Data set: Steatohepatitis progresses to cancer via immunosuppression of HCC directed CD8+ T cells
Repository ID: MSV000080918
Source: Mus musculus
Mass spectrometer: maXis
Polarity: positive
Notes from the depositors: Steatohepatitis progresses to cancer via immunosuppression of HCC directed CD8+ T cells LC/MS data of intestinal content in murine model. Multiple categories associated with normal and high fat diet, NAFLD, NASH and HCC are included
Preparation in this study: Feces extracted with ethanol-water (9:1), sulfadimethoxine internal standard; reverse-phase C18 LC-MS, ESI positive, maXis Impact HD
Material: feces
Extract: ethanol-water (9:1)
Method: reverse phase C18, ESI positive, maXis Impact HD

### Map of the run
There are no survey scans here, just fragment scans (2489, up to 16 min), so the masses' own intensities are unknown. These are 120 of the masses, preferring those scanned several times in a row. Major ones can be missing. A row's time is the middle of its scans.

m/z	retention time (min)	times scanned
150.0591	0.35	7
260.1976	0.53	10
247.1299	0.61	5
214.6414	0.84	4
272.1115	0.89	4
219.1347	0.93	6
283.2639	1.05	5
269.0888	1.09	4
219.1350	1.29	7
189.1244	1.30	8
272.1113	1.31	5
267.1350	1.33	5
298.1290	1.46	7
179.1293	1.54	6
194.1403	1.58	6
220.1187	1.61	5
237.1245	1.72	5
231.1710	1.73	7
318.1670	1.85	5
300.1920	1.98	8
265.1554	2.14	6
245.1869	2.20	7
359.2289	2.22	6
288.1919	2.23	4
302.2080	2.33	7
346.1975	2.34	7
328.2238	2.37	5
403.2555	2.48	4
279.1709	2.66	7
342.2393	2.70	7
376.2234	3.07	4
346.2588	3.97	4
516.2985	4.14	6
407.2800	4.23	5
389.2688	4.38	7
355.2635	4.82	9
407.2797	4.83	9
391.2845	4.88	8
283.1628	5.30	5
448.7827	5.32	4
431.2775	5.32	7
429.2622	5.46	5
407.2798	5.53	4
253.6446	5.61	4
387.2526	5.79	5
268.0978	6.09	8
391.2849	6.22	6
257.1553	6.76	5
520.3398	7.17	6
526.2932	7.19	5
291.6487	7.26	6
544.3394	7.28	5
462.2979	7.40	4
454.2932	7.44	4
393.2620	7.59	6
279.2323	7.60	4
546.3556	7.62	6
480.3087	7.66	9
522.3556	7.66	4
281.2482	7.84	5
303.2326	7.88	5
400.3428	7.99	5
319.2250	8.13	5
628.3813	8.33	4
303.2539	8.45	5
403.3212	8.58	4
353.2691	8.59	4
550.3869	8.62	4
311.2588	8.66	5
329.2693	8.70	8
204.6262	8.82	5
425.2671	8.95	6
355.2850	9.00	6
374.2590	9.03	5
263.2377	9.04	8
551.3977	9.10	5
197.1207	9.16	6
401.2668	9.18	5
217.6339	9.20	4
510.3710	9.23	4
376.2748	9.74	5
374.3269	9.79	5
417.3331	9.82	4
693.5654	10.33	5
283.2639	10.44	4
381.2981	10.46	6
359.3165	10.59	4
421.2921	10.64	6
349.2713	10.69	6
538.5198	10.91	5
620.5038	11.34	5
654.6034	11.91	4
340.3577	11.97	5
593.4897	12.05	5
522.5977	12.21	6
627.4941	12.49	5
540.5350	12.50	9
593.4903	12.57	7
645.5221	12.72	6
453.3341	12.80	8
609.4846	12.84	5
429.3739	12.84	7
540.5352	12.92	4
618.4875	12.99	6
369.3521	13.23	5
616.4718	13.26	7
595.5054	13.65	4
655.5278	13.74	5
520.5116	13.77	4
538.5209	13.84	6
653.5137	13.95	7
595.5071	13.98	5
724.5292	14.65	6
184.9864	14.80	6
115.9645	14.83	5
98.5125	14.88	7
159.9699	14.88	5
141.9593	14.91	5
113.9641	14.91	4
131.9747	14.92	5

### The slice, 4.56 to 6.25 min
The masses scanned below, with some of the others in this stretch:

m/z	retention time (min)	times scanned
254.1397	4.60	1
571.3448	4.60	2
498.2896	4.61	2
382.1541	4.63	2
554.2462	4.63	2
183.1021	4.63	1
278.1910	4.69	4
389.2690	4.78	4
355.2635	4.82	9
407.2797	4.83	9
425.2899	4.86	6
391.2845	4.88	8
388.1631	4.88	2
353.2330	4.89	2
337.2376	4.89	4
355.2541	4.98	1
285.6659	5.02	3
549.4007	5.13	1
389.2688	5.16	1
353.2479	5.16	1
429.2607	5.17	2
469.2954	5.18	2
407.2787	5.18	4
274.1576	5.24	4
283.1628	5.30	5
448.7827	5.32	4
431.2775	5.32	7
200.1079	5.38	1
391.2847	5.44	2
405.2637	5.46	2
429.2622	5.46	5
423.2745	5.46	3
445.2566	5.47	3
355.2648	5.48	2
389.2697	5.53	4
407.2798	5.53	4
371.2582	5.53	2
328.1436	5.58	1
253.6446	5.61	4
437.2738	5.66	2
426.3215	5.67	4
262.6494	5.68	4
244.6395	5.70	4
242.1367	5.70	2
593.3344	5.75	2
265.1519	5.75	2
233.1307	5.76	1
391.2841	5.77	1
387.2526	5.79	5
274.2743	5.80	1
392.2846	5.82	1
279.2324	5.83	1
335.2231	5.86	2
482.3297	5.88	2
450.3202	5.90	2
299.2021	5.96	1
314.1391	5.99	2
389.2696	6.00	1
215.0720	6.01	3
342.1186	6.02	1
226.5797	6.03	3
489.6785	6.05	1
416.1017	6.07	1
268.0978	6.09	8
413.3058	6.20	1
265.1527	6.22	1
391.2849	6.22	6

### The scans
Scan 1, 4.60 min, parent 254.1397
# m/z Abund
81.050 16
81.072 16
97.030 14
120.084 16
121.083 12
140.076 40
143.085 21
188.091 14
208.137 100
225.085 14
Ion C13H20NO4+, likely [M+H]+ of C13H19NO4; structure open.

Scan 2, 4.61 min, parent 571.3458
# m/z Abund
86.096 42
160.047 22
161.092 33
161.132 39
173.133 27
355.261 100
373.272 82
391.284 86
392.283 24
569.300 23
Mass differences fit C6H12O6 to 391.284. By mass alone: 173.133 C13H17+, 86.096 C5H12N+. Often a marker: 86.096 (leucine or isoleucine immonium); isomers are possible.

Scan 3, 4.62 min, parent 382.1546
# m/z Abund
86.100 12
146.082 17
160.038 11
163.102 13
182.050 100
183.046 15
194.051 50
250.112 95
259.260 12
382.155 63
Ion C16H24N5O4S+, likely [M+H]+ of C16H23N5O4S; structure open. Class: Purine nucleosides.
Peak formulas, by exact mass:
- m/z 382.155 C16H24N5O4S+ precursor
- m/z 163.102 C5H15N4S+
- m/z 146.082 C6H12NO3+
Chance of each structure for C16H23N5O4S [M+H]+:
- CSc1nc(NCC=C(C)C)c2ncn(C3OC(CO)C(O)C3O)c2n1, p=0.43
- C=C(C)CCNc1nc(SC)nc2c1ncn2C1OC(CO)C(O)C1O, p=0.08
- other, p=0.49

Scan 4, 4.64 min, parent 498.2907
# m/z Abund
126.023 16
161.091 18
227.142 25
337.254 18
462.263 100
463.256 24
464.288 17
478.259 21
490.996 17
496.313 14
Best ion formula, uncertain: C26H44NO6S+.

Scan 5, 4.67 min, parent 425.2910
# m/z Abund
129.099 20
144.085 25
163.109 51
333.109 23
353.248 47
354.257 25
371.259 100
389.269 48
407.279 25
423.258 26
Composition C24H41O6+; not identified further. Much of the strong signal is not assigned to this ion.

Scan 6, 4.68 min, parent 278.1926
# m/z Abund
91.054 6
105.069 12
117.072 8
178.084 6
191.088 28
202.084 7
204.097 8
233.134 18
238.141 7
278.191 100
Best ion formula, uncertain: C20H24N+.

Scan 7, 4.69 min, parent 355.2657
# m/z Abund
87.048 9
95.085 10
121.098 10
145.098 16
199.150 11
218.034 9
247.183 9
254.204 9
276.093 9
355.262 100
Composition C24H35O2+; not identified further. This scan alone may not settle the call.

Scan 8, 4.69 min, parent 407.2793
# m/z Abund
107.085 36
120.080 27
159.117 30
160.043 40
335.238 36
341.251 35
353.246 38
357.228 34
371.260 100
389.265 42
Mass differences fit 2 H2O to 371.260, 3 H2O to 353.246. By mass alone: 159.117 C12H15+.

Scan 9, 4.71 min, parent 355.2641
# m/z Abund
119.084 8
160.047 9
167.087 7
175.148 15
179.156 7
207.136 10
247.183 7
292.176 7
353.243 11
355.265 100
Best ion formula, uncertain: C24H35O2+.

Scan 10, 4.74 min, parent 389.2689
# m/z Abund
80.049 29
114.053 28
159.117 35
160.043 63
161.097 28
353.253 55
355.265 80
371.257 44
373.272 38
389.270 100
Best ion formula, uncertain: C24H37O4+. Much of the strong signal is not assigned to this ion.

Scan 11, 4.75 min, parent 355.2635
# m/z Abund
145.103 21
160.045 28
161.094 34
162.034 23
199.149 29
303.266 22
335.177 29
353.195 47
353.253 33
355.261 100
By mass alone: 145.103 C11H13+.

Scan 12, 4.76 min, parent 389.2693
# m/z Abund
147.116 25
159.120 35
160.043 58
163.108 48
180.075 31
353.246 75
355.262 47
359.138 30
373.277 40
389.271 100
Composition C24H37O4+; not identified further. Much of the strong signal is not assigned to this ion.

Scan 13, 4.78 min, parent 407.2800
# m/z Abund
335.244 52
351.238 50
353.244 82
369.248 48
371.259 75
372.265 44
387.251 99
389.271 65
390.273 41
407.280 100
Composition C24H39O5+; not identified further.

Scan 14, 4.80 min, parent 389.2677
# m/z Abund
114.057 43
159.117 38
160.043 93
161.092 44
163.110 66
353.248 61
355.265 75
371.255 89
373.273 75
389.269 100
Mass differences fit 2 H2O to 353.248. By mass alone: 159.117 C12H15+, 114.057 C5H8NO2+.

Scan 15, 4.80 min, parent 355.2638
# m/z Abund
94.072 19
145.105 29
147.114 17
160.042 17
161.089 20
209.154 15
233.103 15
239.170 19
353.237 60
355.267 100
Best ion formula, uncertain: C24H35O2+. This scan alone may not settle the call. Much of the strong signal is not assigned to this ion.

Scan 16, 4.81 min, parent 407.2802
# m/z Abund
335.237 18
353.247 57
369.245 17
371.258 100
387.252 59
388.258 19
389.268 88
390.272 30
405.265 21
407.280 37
Ion C24H39O5+, likely [M+H]+ of C24H38O5; structure open. Class: Steroids and steroid derivatives.
Peak formulas, by exact mass:
- m/z 407.280 C24H39O5+ precursor
- m/z 389.268 C24H37O4+ loss of H2O
- m/z 371.258 C24H35O3+ loss of 2 H2O
- m/z 353.247 C24H33O2+ loss of 3 H2O
- m/z 335.237 C24H31O+

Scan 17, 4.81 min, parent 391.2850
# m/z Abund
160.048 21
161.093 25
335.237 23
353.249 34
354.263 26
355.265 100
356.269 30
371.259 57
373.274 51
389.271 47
Composition C24H39O4+; not identified further.

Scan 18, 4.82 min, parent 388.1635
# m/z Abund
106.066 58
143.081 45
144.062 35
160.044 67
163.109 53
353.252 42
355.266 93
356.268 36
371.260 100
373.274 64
By mass alone: 106.066 C7H8N+.

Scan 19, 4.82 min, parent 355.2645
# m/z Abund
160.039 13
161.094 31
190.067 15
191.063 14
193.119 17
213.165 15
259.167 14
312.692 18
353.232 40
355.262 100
No annotation.

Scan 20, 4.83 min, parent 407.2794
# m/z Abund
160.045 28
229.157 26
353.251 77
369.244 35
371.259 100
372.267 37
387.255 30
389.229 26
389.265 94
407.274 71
Mass differences fit 2 H2O to 371.259.

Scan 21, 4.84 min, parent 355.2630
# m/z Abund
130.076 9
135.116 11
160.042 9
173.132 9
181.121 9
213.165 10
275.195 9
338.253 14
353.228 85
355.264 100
Best ion formula, uncertain: C24H35O2+.

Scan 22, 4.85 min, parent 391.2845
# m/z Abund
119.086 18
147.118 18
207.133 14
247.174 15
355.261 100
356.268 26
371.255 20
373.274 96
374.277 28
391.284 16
Composition C24H39O4+; not identified further. Class: Steroids and steroid derivatives. This scan alone may not settle the call.
Peak formulas, by exact mass:
- m/z 391.284 C24H39O4+ precursor
- m/z 373.274 C24H37O3+ loss of H2O
- m/z 355.261 C24H35O2+ loss of 2 H2O
- m/z 147.118 C11H15+
- m/z 119.086 C9H11+

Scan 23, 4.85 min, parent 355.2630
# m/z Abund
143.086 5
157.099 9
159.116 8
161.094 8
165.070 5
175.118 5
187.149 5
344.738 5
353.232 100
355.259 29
Best ion formula, uncertain: C24H35O2+. This scan alone may not settle the call. Much of the strong signal is not assigned to this ion.

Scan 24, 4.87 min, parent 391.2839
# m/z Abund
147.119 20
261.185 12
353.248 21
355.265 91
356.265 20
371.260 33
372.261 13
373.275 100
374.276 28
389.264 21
Composition C24H39O4+; not identified further. Class: Steroids and steroid derivatives. This scan alone may not settle the call.
Peak formulas, by exact mass:
- m/z 373.275 C24H37O3+ loss of H2O
- m/z 355.265 C24H35O2+ loss of 2 H2O
- m/z 261.185 C17H25O2+

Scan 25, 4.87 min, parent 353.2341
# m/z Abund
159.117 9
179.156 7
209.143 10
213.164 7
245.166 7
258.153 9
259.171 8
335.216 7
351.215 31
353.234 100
Best ion formula, uncertain: C20H33O5+. This scan alone may not settle the call.

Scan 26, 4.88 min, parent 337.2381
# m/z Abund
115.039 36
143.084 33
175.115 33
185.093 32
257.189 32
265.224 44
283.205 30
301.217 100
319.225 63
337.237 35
Ion C20H33O4+, likely [M+H]+ of C20H32O4; structure open. Much of the strong signal is not assigned to this ion.

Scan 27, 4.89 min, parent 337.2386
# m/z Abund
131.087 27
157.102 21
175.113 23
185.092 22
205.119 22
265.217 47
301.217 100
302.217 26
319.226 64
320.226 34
Composition C20H33O4+; not identified further. Much of the strong signal is not assigned to this ion.

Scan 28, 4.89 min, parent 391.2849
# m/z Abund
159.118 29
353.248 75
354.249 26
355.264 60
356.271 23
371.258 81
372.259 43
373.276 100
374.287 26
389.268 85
Composition C24H39O4+; not identified further.

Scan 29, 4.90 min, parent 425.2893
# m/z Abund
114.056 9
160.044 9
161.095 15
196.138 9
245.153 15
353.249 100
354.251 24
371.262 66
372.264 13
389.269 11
Ion C24H41O6+, likely [M+H]+ of C24H40O6; structure open. Class: Steroids and steroid derivatives.
Peak formulas, by exact mass:
- m/z 389.269 C24H37O4+ loss of 2 H2O
- m/z 371.262 C24H35O3+ loss of 3 H2O
- m/z 353.249 C24H33O2+

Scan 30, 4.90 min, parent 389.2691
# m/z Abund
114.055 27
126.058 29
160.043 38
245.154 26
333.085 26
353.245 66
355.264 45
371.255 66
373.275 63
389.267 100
Ion C24H37O4+, likely [M+H]+ of C24H36O4; structure open.

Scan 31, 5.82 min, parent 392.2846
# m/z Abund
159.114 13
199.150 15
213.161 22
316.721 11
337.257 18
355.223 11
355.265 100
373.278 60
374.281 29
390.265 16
No confident match or formula.

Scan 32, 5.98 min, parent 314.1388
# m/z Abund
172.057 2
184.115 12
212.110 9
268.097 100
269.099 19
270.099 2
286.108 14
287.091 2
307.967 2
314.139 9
Mass differences fit C2H4 to 286.108, C2H6O to 268.097.

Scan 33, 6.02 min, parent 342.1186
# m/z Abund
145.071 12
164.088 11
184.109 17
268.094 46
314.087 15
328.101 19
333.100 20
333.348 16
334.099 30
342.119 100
Mass differences fit C2H4 to 314.087.

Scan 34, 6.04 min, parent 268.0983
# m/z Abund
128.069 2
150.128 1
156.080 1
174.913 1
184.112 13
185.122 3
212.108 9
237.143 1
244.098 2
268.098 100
Best ion formula, uncertain: C16H14NO3+. May be an in-source fragment.
Peak formulas, by exact mass:
- m/z 268.098 C16H14NO3+ precursor
- m/z 212.108 C14H14NO+ loss of C2O2
- m/z 184.112 C13H14N+ loss of C3O3

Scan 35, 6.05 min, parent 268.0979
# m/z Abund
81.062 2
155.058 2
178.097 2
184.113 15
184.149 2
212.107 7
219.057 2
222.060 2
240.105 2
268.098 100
Best ion formula, uncertain: C16H14NO3+. May be an in-source fragment.
Peak formulas, by exact mass:
- m/z 268.098 C16H14NO3+ precursor
- m/z 212.107 C14H14NO+ loss of C2O2
- m/z 184.113 C13H14N+ loss of C3O3

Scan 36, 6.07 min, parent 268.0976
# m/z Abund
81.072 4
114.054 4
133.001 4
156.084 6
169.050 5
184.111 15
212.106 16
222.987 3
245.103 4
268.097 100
Best ion formula, uncertain: C16H14NO3+. May be an in-source fragment.

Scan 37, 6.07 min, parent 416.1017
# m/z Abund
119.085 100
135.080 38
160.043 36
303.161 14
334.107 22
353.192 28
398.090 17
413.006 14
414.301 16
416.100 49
Mass differences fit H2O to 398.090.

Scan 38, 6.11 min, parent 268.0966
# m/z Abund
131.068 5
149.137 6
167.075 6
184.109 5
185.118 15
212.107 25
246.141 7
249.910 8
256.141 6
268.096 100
Best ion formula, uncertain: C16H14NO3+.

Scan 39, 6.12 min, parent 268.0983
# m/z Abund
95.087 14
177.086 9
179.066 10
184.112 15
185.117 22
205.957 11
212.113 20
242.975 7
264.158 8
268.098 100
Best ion formula, uncertain: C16H14NO3+. This scan alone may not settle the call.

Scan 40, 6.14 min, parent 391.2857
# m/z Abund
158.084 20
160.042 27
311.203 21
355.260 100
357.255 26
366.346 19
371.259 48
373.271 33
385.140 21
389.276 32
Best ion formula, uncertain: C24H39O4+. Much of the strong signal is not assigned to this ion.

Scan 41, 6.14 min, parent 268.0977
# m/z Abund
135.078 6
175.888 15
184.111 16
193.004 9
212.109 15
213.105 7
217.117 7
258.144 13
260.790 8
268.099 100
Best ion formula, uncertain: C16H14NO3+.

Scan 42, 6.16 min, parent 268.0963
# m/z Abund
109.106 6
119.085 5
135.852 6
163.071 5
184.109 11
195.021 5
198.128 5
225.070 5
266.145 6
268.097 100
Best ion formula, uncertain: C16H14NO3+. This scan alone may not settle the call.

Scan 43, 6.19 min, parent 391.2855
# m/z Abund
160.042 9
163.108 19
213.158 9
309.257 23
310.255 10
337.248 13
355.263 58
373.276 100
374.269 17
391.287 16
Ion C24H39O4+, likely [M+H]+ of C24H38O4; structure open. Class: Steroids and steroid derivatives.
Peak formulas, by exact mass:
- m/z 391.287 C24H39O4+ precursor
- m/z 373.276 C24H37O3+ loss of H2O
- m/z 355.263 C24H35O2+ loss of 2 H2O
- m/z 309.257 C23H33+

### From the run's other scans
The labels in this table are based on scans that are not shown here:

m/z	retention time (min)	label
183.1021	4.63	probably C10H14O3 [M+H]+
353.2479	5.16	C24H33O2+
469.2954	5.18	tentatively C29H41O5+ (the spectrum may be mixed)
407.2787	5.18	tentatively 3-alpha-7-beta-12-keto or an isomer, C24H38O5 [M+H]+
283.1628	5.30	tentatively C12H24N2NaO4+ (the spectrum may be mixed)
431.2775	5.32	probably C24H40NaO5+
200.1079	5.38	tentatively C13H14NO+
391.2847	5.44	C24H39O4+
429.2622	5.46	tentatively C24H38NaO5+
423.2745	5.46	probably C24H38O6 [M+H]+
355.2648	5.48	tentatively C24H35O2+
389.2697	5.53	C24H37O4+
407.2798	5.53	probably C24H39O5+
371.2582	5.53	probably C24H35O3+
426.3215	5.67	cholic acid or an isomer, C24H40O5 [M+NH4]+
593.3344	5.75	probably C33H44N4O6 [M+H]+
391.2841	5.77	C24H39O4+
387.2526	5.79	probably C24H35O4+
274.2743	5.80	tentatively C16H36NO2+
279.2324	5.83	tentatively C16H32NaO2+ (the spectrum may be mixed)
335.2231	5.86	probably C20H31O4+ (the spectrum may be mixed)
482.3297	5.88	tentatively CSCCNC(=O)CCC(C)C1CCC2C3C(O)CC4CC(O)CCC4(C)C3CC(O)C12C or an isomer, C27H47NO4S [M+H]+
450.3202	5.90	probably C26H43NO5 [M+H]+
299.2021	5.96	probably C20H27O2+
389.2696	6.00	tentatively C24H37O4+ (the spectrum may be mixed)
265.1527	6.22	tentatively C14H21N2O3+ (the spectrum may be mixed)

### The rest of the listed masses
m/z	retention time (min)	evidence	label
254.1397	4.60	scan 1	probably C13H19NO4 [M+H]+
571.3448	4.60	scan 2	unknown
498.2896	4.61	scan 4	tentatively C26H44NO6S+
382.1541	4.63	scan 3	probably C16H23N5O4S [M+H]+
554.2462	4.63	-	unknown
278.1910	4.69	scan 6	tentatively C20H24N+
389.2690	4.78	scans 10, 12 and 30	probably C24H36O4 [M+H]+
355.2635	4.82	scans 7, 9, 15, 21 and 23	probably C24H35O2+
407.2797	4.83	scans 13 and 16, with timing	probably [M+H-H2O]+ of the molecule that gives 425.2899 (C24H40O6)
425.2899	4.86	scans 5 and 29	probably C24H40O6 [M+H]+
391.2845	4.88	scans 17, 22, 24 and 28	probably C24H39O4+
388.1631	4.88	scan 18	unknown
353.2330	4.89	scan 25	tentatively C20H33O5+
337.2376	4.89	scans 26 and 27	probably C20H32O4 [M+H]+ (the spectrum may be mixed)
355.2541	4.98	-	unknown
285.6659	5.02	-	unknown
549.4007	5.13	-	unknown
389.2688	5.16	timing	probably [M+H-H2O]+ of the molecule that gives 407.2787 (tentatively 3-alpha-7-beta-12-keto or an isomer)
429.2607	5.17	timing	probably [M+Na]+ of the molecule that gives 407.2787 (tentatively 3-alpha-7-beta-12-keto or an isomer)
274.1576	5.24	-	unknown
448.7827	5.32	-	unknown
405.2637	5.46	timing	probably [M+H-H2O]+ of the molecule that gives 423.2745 (C24H38O6)
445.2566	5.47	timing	probably [M+Na]+ of the molecule that gives 423.2745 (C24H38O6)
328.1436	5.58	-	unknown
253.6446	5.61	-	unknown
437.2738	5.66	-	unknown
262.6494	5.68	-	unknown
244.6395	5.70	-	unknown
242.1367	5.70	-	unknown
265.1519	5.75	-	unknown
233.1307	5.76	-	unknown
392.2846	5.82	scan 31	unknown
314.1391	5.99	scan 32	unknown
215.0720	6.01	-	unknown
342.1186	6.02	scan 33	unknown
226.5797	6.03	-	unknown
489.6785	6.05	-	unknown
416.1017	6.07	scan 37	unknown
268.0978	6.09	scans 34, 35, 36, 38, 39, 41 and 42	tentatively C16H14NO3+
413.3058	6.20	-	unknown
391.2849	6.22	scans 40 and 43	probably C24H38O4 [M+H]+

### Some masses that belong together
- At 4.86 min, 2 masses probably come from one molecule, C24H40O6: 425.2899 [M+H]+ and 407.2797 [M+H-H2O]+.
- At 5.18 min, 3 masses probably come from one molecule, tentatively 3-alpha-7-beta-12-keto or an isomer (C24H38O5): 407.2787 [M+H]+, 429.2607 [M+Na]+ and 389.2688 [M+H-H2O]+.
- At 5.46 min, 3 masses probably come from one molecule, C24H38O6: 423.2745 [M+H]+, 445.2566 [M+Na]+ and 405.2637 [M+H-H2O]+.